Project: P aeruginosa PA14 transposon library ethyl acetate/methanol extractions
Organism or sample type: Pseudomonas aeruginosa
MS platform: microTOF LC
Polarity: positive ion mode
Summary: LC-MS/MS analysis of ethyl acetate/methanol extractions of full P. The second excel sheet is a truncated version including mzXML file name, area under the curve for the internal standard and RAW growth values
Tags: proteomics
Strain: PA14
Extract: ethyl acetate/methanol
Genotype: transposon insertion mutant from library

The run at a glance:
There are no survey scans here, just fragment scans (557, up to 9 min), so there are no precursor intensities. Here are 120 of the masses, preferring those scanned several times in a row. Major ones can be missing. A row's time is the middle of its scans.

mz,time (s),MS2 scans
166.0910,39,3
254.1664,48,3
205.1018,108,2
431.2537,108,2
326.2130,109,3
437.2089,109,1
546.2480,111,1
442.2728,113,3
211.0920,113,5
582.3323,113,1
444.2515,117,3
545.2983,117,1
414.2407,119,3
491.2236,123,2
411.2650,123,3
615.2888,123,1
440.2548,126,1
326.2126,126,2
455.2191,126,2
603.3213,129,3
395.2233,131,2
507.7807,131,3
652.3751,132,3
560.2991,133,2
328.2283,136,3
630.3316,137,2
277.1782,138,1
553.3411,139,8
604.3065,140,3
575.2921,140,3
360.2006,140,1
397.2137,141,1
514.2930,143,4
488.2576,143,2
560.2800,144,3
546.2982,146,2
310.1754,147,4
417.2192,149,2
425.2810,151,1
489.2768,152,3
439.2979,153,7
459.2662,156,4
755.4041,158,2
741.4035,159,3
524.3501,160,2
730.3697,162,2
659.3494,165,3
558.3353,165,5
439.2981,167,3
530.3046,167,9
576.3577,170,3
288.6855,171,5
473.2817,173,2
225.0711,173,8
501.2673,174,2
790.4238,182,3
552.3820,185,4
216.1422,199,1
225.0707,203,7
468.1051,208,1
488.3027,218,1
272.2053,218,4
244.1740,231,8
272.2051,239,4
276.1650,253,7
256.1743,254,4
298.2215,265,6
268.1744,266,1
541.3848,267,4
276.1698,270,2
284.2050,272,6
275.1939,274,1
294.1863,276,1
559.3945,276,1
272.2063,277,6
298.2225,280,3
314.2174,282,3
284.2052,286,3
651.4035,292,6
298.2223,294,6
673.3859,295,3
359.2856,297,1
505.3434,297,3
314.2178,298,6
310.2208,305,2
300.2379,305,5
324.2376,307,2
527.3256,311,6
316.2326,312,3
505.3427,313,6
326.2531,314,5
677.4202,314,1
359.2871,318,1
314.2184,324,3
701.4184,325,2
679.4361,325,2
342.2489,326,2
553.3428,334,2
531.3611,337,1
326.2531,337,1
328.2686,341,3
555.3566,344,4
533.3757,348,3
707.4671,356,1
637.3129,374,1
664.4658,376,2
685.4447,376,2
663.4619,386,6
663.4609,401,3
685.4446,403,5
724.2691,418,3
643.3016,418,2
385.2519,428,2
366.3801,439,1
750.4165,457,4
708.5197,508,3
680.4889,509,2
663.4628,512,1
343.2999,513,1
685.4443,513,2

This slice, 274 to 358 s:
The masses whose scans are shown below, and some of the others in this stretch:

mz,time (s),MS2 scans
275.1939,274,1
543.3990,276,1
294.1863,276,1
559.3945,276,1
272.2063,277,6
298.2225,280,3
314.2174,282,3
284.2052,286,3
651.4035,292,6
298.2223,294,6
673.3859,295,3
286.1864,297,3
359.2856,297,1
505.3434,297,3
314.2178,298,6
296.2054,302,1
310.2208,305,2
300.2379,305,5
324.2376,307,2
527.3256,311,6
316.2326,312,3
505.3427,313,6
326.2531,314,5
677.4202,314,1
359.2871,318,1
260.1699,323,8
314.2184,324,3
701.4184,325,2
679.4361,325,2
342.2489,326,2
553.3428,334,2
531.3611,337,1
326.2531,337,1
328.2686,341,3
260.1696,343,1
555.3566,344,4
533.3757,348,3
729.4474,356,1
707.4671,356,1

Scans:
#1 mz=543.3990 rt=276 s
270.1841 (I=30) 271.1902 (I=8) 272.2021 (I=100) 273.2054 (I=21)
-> Ion formula probably C36H51N2O2+. (p = 0.82).
Assigned peaks: 272.2021 C18H26NO+; 270.1841 C18H24NO+

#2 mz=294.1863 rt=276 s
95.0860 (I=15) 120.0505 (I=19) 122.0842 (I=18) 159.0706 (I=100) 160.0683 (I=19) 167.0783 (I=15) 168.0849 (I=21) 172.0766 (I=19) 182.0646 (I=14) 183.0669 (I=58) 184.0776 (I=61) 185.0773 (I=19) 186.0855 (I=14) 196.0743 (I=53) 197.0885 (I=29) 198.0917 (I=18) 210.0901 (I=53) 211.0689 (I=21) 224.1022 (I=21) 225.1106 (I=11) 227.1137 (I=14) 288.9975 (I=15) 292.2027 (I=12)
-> Ion formula probably C18H25NNaO+. This scan alone may not settle the call. Much of the strong signal is not assigned to this ion.

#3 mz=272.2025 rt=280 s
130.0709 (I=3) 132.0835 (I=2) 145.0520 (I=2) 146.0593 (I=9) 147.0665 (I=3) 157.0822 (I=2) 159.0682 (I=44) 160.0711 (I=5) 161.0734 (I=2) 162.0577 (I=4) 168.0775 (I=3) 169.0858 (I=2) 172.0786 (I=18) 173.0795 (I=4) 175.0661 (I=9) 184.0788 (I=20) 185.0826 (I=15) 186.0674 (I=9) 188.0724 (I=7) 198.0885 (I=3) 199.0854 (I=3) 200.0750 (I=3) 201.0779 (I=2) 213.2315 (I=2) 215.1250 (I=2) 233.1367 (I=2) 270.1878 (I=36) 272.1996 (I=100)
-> Ion formula probably C18H26NO+. This scan alone may not settle the call.

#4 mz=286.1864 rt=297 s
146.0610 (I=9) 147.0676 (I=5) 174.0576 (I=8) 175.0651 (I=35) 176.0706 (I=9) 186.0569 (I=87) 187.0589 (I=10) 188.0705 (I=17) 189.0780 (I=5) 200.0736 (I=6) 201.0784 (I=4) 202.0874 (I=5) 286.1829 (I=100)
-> Reads as calcium adduct ion (CaC15H29NNa+). (p = 0.79)

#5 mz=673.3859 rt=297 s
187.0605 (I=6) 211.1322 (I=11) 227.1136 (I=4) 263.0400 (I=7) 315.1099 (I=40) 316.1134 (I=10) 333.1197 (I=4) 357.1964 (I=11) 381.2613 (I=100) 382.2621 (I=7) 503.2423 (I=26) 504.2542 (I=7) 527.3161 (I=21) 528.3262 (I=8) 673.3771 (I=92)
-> [M+Na]+ of C32H58O13; a weak lead is Rha-Rha-C10-C10, CCCCCCCC(CC(=O)O)OC(=O)CC(CCCCCCC)OC1OC(C)C(O)C(O)C1OC1OC(C)C(O)C(O)C1O or something close to it. (p = 0.64). Likely class: Fatty Acyls.
Assigned peaks: 673.3771 precursor; 527.3161 C26H48NaO9+; 503.2423 C22H40NaO11+; 333.1197 C14H21O9+; 315.1099 C14H19O8+; 227.1136 C8H19O7+; 187.0605 C8H11O5+

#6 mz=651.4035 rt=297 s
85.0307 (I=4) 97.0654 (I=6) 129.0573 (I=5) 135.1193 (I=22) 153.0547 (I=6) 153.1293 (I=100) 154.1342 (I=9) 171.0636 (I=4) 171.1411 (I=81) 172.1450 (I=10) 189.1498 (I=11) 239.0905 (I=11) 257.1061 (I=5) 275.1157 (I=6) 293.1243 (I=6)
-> Appears at about the same time as scan 5, and the two masses fit one molecule, C32H58O13, as [M+Na]+ there and [M+H]+ here. The ion is then C32H59O13+.

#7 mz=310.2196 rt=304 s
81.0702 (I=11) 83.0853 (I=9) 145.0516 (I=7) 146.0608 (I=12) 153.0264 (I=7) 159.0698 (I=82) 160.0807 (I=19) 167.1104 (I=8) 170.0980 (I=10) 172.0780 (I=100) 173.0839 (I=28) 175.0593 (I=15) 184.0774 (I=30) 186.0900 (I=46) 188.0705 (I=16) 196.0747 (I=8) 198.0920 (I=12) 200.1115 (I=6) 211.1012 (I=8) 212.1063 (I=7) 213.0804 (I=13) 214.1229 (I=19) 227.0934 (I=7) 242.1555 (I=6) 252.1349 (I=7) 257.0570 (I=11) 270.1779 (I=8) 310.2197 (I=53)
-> C21H28NO+; most likely C21H27NO as [M+H]+. No structure assigned. Much of the strong signal is not assigned to this ion.

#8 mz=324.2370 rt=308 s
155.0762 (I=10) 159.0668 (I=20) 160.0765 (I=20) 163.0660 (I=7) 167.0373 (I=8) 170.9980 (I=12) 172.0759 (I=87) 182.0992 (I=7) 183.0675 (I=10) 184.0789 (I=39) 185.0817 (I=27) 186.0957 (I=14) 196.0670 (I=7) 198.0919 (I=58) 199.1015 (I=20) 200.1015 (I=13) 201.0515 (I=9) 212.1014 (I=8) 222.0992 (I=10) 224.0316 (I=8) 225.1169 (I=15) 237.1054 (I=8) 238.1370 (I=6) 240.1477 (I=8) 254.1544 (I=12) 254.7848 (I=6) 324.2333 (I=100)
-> Ion formula probably C22H30NO+. (p = 0.75).
Assigned peaks: 324.2333 precursor; 254.1544 C17H20NO+ (loss of C5H10); 198.0919 C13H12NO+; 172.0759 C11H10NO+; 160.0765 C10H10NO+

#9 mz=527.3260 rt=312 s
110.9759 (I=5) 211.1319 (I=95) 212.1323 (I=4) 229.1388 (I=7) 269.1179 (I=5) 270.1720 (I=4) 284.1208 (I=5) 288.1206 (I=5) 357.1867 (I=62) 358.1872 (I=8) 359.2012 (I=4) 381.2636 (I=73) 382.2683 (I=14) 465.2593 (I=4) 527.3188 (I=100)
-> [M+Na]+ of C26H48O9; probably Rha-C10-C10, CCCCCCCC(CC(=O)O)OC(=O)CC(CCCCCCC)OC1OC(C)C(O)C(O)C1O or a near isomer. (p = 0.78). Likely class: Fatty Acyls.
Assigned peaks: 527.3188 precursor; 359.2012 C16H32NaO7+; 229.1388 C10H22NaO4+

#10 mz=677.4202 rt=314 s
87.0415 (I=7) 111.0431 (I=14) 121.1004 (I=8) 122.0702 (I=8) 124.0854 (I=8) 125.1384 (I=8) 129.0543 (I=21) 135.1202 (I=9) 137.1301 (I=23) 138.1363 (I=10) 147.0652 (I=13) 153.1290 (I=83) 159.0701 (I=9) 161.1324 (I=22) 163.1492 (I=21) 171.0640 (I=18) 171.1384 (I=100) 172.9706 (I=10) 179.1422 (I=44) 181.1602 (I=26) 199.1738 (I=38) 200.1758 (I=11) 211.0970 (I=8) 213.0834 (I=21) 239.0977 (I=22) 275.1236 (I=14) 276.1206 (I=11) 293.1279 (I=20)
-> Ion formula probably C34H61O13+. This scan alone may not settle the call. (p = 0.82).
Assigned peaks: 211.0970 C11H15O4+; 181.1602 C12H21O+; 179.1422 C12H19O+; 171.1384 C10H19O2+; 171.0640 C8H11O4+; 163.1492 C12H19+; 161.1324 C12H17+; 153.1290 C10H17O+; 147.0652 C6H11O4+; 129.0543 C6H9O3+; 121.1004 C9H13+; 111.0431 C6H7O2+

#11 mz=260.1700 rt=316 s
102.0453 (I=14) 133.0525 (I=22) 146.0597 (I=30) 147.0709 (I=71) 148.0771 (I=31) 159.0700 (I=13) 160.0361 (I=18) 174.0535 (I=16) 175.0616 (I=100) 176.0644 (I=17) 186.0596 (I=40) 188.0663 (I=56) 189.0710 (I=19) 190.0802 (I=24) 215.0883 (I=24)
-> Reads as calcium adduct ion (CaC15H26N+). This scan alone may not settle the call. (p = 0.71)

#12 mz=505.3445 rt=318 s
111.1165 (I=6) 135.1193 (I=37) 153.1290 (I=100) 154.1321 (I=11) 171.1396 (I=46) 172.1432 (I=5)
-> Comes out with scan 9, and together they fit one molecule, C26H48O9, as [M+Na]+ there and [M+H]+ here. [M+H]+ of C26H48O9; probably Rha-C10-C10, CCCCCCCC(CC(=O)O)OC(=O)CC(CCCCCCC)OC1OC(C)C(O)C(O)C1O or a near isomer. (p = 0.80). Likely class: Fatty Acyls.
Assigned peaks: 171.1396 C10H19O2+; 153.1290 C10H17O+; 111.1165 C8H15+

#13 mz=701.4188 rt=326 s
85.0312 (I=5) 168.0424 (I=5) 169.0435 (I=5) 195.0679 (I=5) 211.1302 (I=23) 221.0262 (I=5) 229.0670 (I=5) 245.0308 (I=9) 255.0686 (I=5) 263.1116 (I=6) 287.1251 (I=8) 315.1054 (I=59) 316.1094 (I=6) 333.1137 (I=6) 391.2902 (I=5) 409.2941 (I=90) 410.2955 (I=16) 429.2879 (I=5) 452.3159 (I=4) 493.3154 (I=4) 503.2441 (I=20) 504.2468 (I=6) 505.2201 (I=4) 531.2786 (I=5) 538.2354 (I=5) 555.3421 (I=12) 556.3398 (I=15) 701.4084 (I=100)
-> C34H62NaO13+; most likely C34H62O13 as [M+Na]+. No structure assigned. (p = 0.92). Likely class: Fatty Acyls.
Assigned peaks: 701.4084 precursor; 555.3421 C26H51O12+; 505.2201 C21H38NaO12+; 493.3154 C26H46NaO7+; 429.2879 C23H41O7+; 255.0686 C8H15O9+; 245.0308 C9H9O8+; 221.0262 C5H10NaO8+; 211.1302 C10H20NaO3+

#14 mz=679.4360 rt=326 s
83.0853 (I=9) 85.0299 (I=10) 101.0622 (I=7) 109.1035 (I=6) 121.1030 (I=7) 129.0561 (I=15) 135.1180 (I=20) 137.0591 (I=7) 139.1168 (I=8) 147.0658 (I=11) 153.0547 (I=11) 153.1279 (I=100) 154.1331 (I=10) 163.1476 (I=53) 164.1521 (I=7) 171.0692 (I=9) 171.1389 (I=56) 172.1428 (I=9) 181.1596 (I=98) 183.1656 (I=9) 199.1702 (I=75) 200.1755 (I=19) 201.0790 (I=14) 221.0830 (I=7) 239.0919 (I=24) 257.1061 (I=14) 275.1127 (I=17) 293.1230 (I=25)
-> Elutes with scan 13, and together they fit one molecule, C34H62O13, as [M+Na]+ there and [M+H]+ here. [M+H]+ of C34H62O13; a weak lead is CCCCCCCCCC(CC(=O)O)OC(=O)CC(CCCCCCC)OC1OC(C)C(O)C(O)C1OC1OC(C)C(O)C(O)C1O or something close to it. (p = 0.52). Likely class: Fatty Acyls.
Candidates for C34H62O13 [M+H]+, with the chance of each: CCCCCCCCCC(CC(=O)O)OC(=O)CC(CCCCCCC)OC1OC(C)C(O)C(O)C1OC1OC(C)C(O)C(O)C1O 16%; CCCCCCCCCC(CC(=O)OC(CCCCCCC)CC(=O)O)OC1OC(C)C(O)C(O)C1OC1OC(C)C(O)C(O)C1O 14%; CCCCCCCCCC(CC(=O)O)OC(=O)CC(CCCCCCC)OC1OC(C)C(O)C(OC2OC(C)C(O)C(O)C2O)C1O 4%; not listed 66%
Assigned peaks: 293.1230 C12H21O8+; 275.1127 C12H19O7+; 239.0919 C12H15O5+; 221.0830 C12H13O4+; 199.1702 C12H23O2+; 181.1596 C12H21O+; 171.1389 C10H19O2+; 163.1476 C12H19+; 153.1279 C10H17O+; 153.0547 C8H9O3+; 147.0658 C6H11O4+; 137.0591 C8H9O2+; 135.1180 C10H15+; 129.0561 C6H9O3+; 121.1030 C9H13+; 85.0299 C4H5O2+; 83.0853 C6H11+

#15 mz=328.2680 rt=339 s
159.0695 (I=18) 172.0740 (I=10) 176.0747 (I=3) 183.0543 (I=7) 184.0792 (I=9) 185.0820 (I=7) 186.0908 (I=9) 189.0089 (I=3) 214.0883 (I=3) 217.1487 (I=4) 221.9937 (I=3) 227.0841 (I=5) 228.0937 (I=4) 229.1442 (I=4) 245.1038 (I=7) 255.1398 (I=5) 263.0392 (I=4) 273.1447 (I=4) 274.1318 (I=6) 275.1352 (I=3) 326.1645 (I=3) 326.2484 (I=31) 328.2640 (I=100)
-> Ion formula probably C22H34NO+. This scan alone may not settle the call.

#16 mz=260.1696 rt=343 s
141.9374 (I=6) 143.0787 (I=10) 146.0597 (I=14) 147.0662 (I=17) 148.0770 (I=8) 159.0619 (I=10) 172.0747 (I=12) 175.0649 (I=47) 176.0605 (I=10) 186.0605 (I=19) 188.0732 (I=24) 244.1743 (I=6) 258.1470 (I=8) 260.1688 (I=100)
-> Reads as calcium adduct ion (CaC15H26N+). This scan alone may not settle the call. (p = 0.67)

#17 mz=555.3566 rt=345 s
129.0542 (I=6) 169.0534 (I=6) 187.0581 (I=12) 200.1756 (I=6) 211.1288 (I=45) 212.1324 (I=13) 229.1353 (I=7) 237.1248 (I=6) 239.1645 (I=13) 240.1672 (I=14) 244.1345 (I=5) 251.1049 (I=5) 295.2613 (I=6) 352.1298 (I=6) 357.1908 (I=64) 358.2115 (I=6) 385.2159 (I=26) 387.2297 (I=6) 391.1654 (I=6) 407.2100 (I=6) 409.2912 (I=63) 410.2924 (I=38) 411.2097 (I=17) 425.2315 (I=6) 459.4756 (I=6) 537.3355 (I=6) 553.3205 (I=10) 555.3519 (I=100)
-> [M+Na]+ of C28H52O9; a weak lead is CCCCCCCCCC(CC(=O)O)OC(=O)CC(CCCCCCC)OC1OC(C)C(O)C(O)C1O or something close to it. (p = 0.51).
Candidates for C28H52O9 [M+Na]+, with the chance of each: CCCCCCCCCC(CC(=O)O)OC(=O)CC(CCCCCCC)OC1OC(C)C(O)C(O)C1O 41%; CCCCCCCCCC(CC(=O)OC(CCCCCCC)CC(=O)O)OC1OC(C)C(O)C(O)C1O 14%; not listed 45%
Assigned peaks: 555.3519 precursor; 537.3355 C28H50NaO8+ (loss of H2O); 409.2912 C22H42NaO5+; 385.2159 C18H34NaO7+; 211.1288 C10H20NaO3+; 129.0542 C6H9O3+

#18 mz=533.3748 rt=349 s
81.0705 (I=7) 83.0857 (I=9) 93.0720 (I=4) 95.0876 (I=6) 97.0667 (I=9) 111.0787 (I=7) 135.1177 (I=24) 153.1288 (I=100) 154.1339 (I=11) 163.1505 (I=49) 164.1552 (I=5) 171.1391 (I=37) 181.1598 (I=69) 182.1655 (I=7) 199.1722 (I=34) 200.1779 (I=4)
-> Appears at about the same time as scan 17, and together they fit one molecule, C28H52O9, as [M+Na]+ there and [M+H]+ here. Going by this scan only: [M+H]+ of C28H52O9; a weak lead is CCCCCCCCCC(CC(=O)OC(CCCCCCC)CC(=O)O)OC1OC(C)C(O)C(O)C1O or something close to it. (p = 0.52). Likely class: Fatty Acyls.
Candidates for C28H52O9 [M+H]+, with the chance of each: CCCCCCCCCC(CC(=O)OC(CCCCCCC)CC(=O)O)OC1OC(C)C(O)C(O)C1O 26%; CCCCCCCCCC(CC(=O)O)OC(=O)CC(CCCCCCC)OC1OC(C)C(O)C(O)C1O 18%; not listed 56%
Assigned peaks: 181.1598 C12H21O+; 171.1391 C10H19O2+; 153.1288 C10H17O+; 135.1177 C10H15+; 111.0787 C7H11O+; 83.0857 C6H11+; 81.0705 C6H9+

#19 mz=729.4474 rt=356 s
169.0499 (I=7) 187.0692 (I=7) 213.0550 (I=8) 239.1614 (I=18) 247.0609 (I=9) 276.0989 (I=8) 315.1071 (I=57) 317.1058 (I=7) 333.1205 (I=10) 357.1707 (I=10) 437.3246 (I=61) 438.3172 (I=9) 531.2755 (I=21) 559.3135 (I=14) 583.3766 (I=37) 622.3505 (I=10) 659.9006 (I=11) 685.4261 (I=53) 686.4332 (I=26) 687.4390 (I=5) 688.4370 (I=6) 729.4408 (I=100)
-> C36H66NaO13+; most likely C36H66O13 as [M+Na]+. No structure assigned. This scan alone may not settle the call. (p = 0.75).
Candidates for C36H66O13 [M+Na]+, with the chance of each: CCCCCCCCCCCC(CC(=O)OC(CCCCCCC)CC(=O)O)OC1OC(C)C(O)C(O)C1OC1OC(C)C(O)C(O)C1O (in silico) 14%; not listed 86%
Assigned peaks: 729.4408 precursor; 583.3766 C30H56NaO9+; 333.1205 C14H21O9+; 317.1058 C10H21O11+; 247.0609 C13H11O5+; 213.0550 C13H9O3+; 169.0499 C8H9O4+

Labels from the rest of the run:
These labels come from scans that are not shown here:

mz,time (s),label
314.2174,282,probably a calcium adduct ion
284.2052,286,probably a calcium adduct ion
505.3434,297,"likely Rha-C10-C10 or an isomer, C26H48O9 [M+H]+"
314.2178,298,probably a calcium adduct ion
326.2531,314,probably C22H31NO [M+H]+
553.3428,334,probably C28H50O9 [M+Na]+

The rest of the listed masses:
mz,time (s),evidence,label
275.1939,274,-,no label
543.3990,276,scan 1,tentatively C36H51N2O2+
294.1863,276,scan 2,tentatively C18H25NNaO+ (the spectrum may be mixed)
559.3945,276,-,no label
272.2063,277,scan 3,tentatively C18H26NO+
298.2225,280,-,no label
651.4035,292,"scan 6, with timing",probably [M+H]+ of the molecule that gives 673.3859 (tentatively Rha-Rha-C10-C10 or an isomer)
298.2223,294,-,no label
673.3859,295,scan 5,"tentatively Rha-Rha-C10-C10 or an isomer, C32H58O13 [M+Na]+"
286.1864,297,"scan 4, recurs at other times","probably a calcium adduct ion (perhaps background, or a peak's tail)"
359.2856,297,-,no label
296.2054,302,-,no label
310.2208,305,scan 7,probably C21H27NO [M+H]+ (the spectrum may be mixed)
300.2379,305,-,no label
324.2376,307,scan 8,tentatively C22H30NO+
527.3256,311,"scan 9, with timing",probably [M+Na]+ of the molecule that gives 505.3427 (likely Rha-C10-C10 or an isomer)
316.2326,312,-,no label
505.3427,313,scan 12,"likely Rha-C10-C10 or an isomer, C26H48O9 [M+H]+"
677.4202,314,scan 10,tentatively C34H61O13+
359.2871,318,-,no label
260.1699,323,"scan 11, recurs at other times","probably a calcium adduct ion (perhaps background, or a peak's tail)"
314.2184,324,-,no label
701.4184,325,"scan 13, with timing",probably [M+Na]+ of the molecule that gives 679.4361 (C34H62O13)
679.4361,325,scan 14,"tentatively CCCCCCCCCC(CC(=O)O)OC(=O)CC(CCCCCCC)OC1OC(C)C(O)C(O)C1OC1OC(C)C(O)C(O)C1O or an isomer, C34H62O13 [M+H]+"
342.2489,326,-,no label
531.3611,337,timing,probably [M+H]+ of the molecule that gives 553.3428 (C28H50O9)
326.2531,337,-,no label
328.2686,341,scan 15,tentatively C22H34NO+
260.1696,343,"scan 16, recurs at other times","probably a calcium adduct ion (perhaps background, or a peak's tail)"
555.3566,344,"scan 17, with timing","tentatively CCCCCCCCCC(CC(=O)O)OC(=O)CC(CCCCCCC)OC1OC(C)C(O)C(O)C1O or an isomer, C28H52O9 [M+Na]+, though it may just be [M+Na]+ of the molecule that gives 533.3757 (C28H52O9)"
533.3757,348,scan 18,"tentatively CCCCCCCCCC(CC(=O)OC(CCCCCCC)CC(=O)O)OC1OC(C)C(O)C(O)C1O or an isomer, C28H52O9 [M+H]+"
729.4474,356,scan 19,probably C36H66O13 [M+Na]+
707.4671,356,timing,probably [M+H]+ of the molecule that gives 729.4474 (C36H66O13)

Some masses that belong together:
- At 295 s, 2 masses probably come from one molecule, tentatively Rha-Rha-C10-C10 or an isomer (C32H58O13): 673.3859 [M+Na]+ and 651.4035 [M+H]+.
- At 313 s, 2 masses probably come from one molecule, likely Rha-C10-C10 or an isomer (C26H48O9): 505.3427 [M+H]+ and 527.3256 [M+Na]+.
- At 325 s, 2 masses probably come from one molecule, tentatively CCCCCCCCCC(CC(=O)O)OC(=O)CC(CCCCCCC)OC1OC(C)C(O)C(O)C1OC1OC(C)C(O)C(O)C1O or an isomer (C34H62O13): 679.4361 [M+H]+ and 701.4184 [M+Na]+.
- At 334 s, 2 masses probably come from one molecule, C28H50O9: 553.3428 [M+Na]+ and 531.3611 [M+H]+.
- At 356 s, 2 masses probably come from one molecule, C36H66O13: 729.4474 [M+Na]+ and 707.4671 [M+H]+.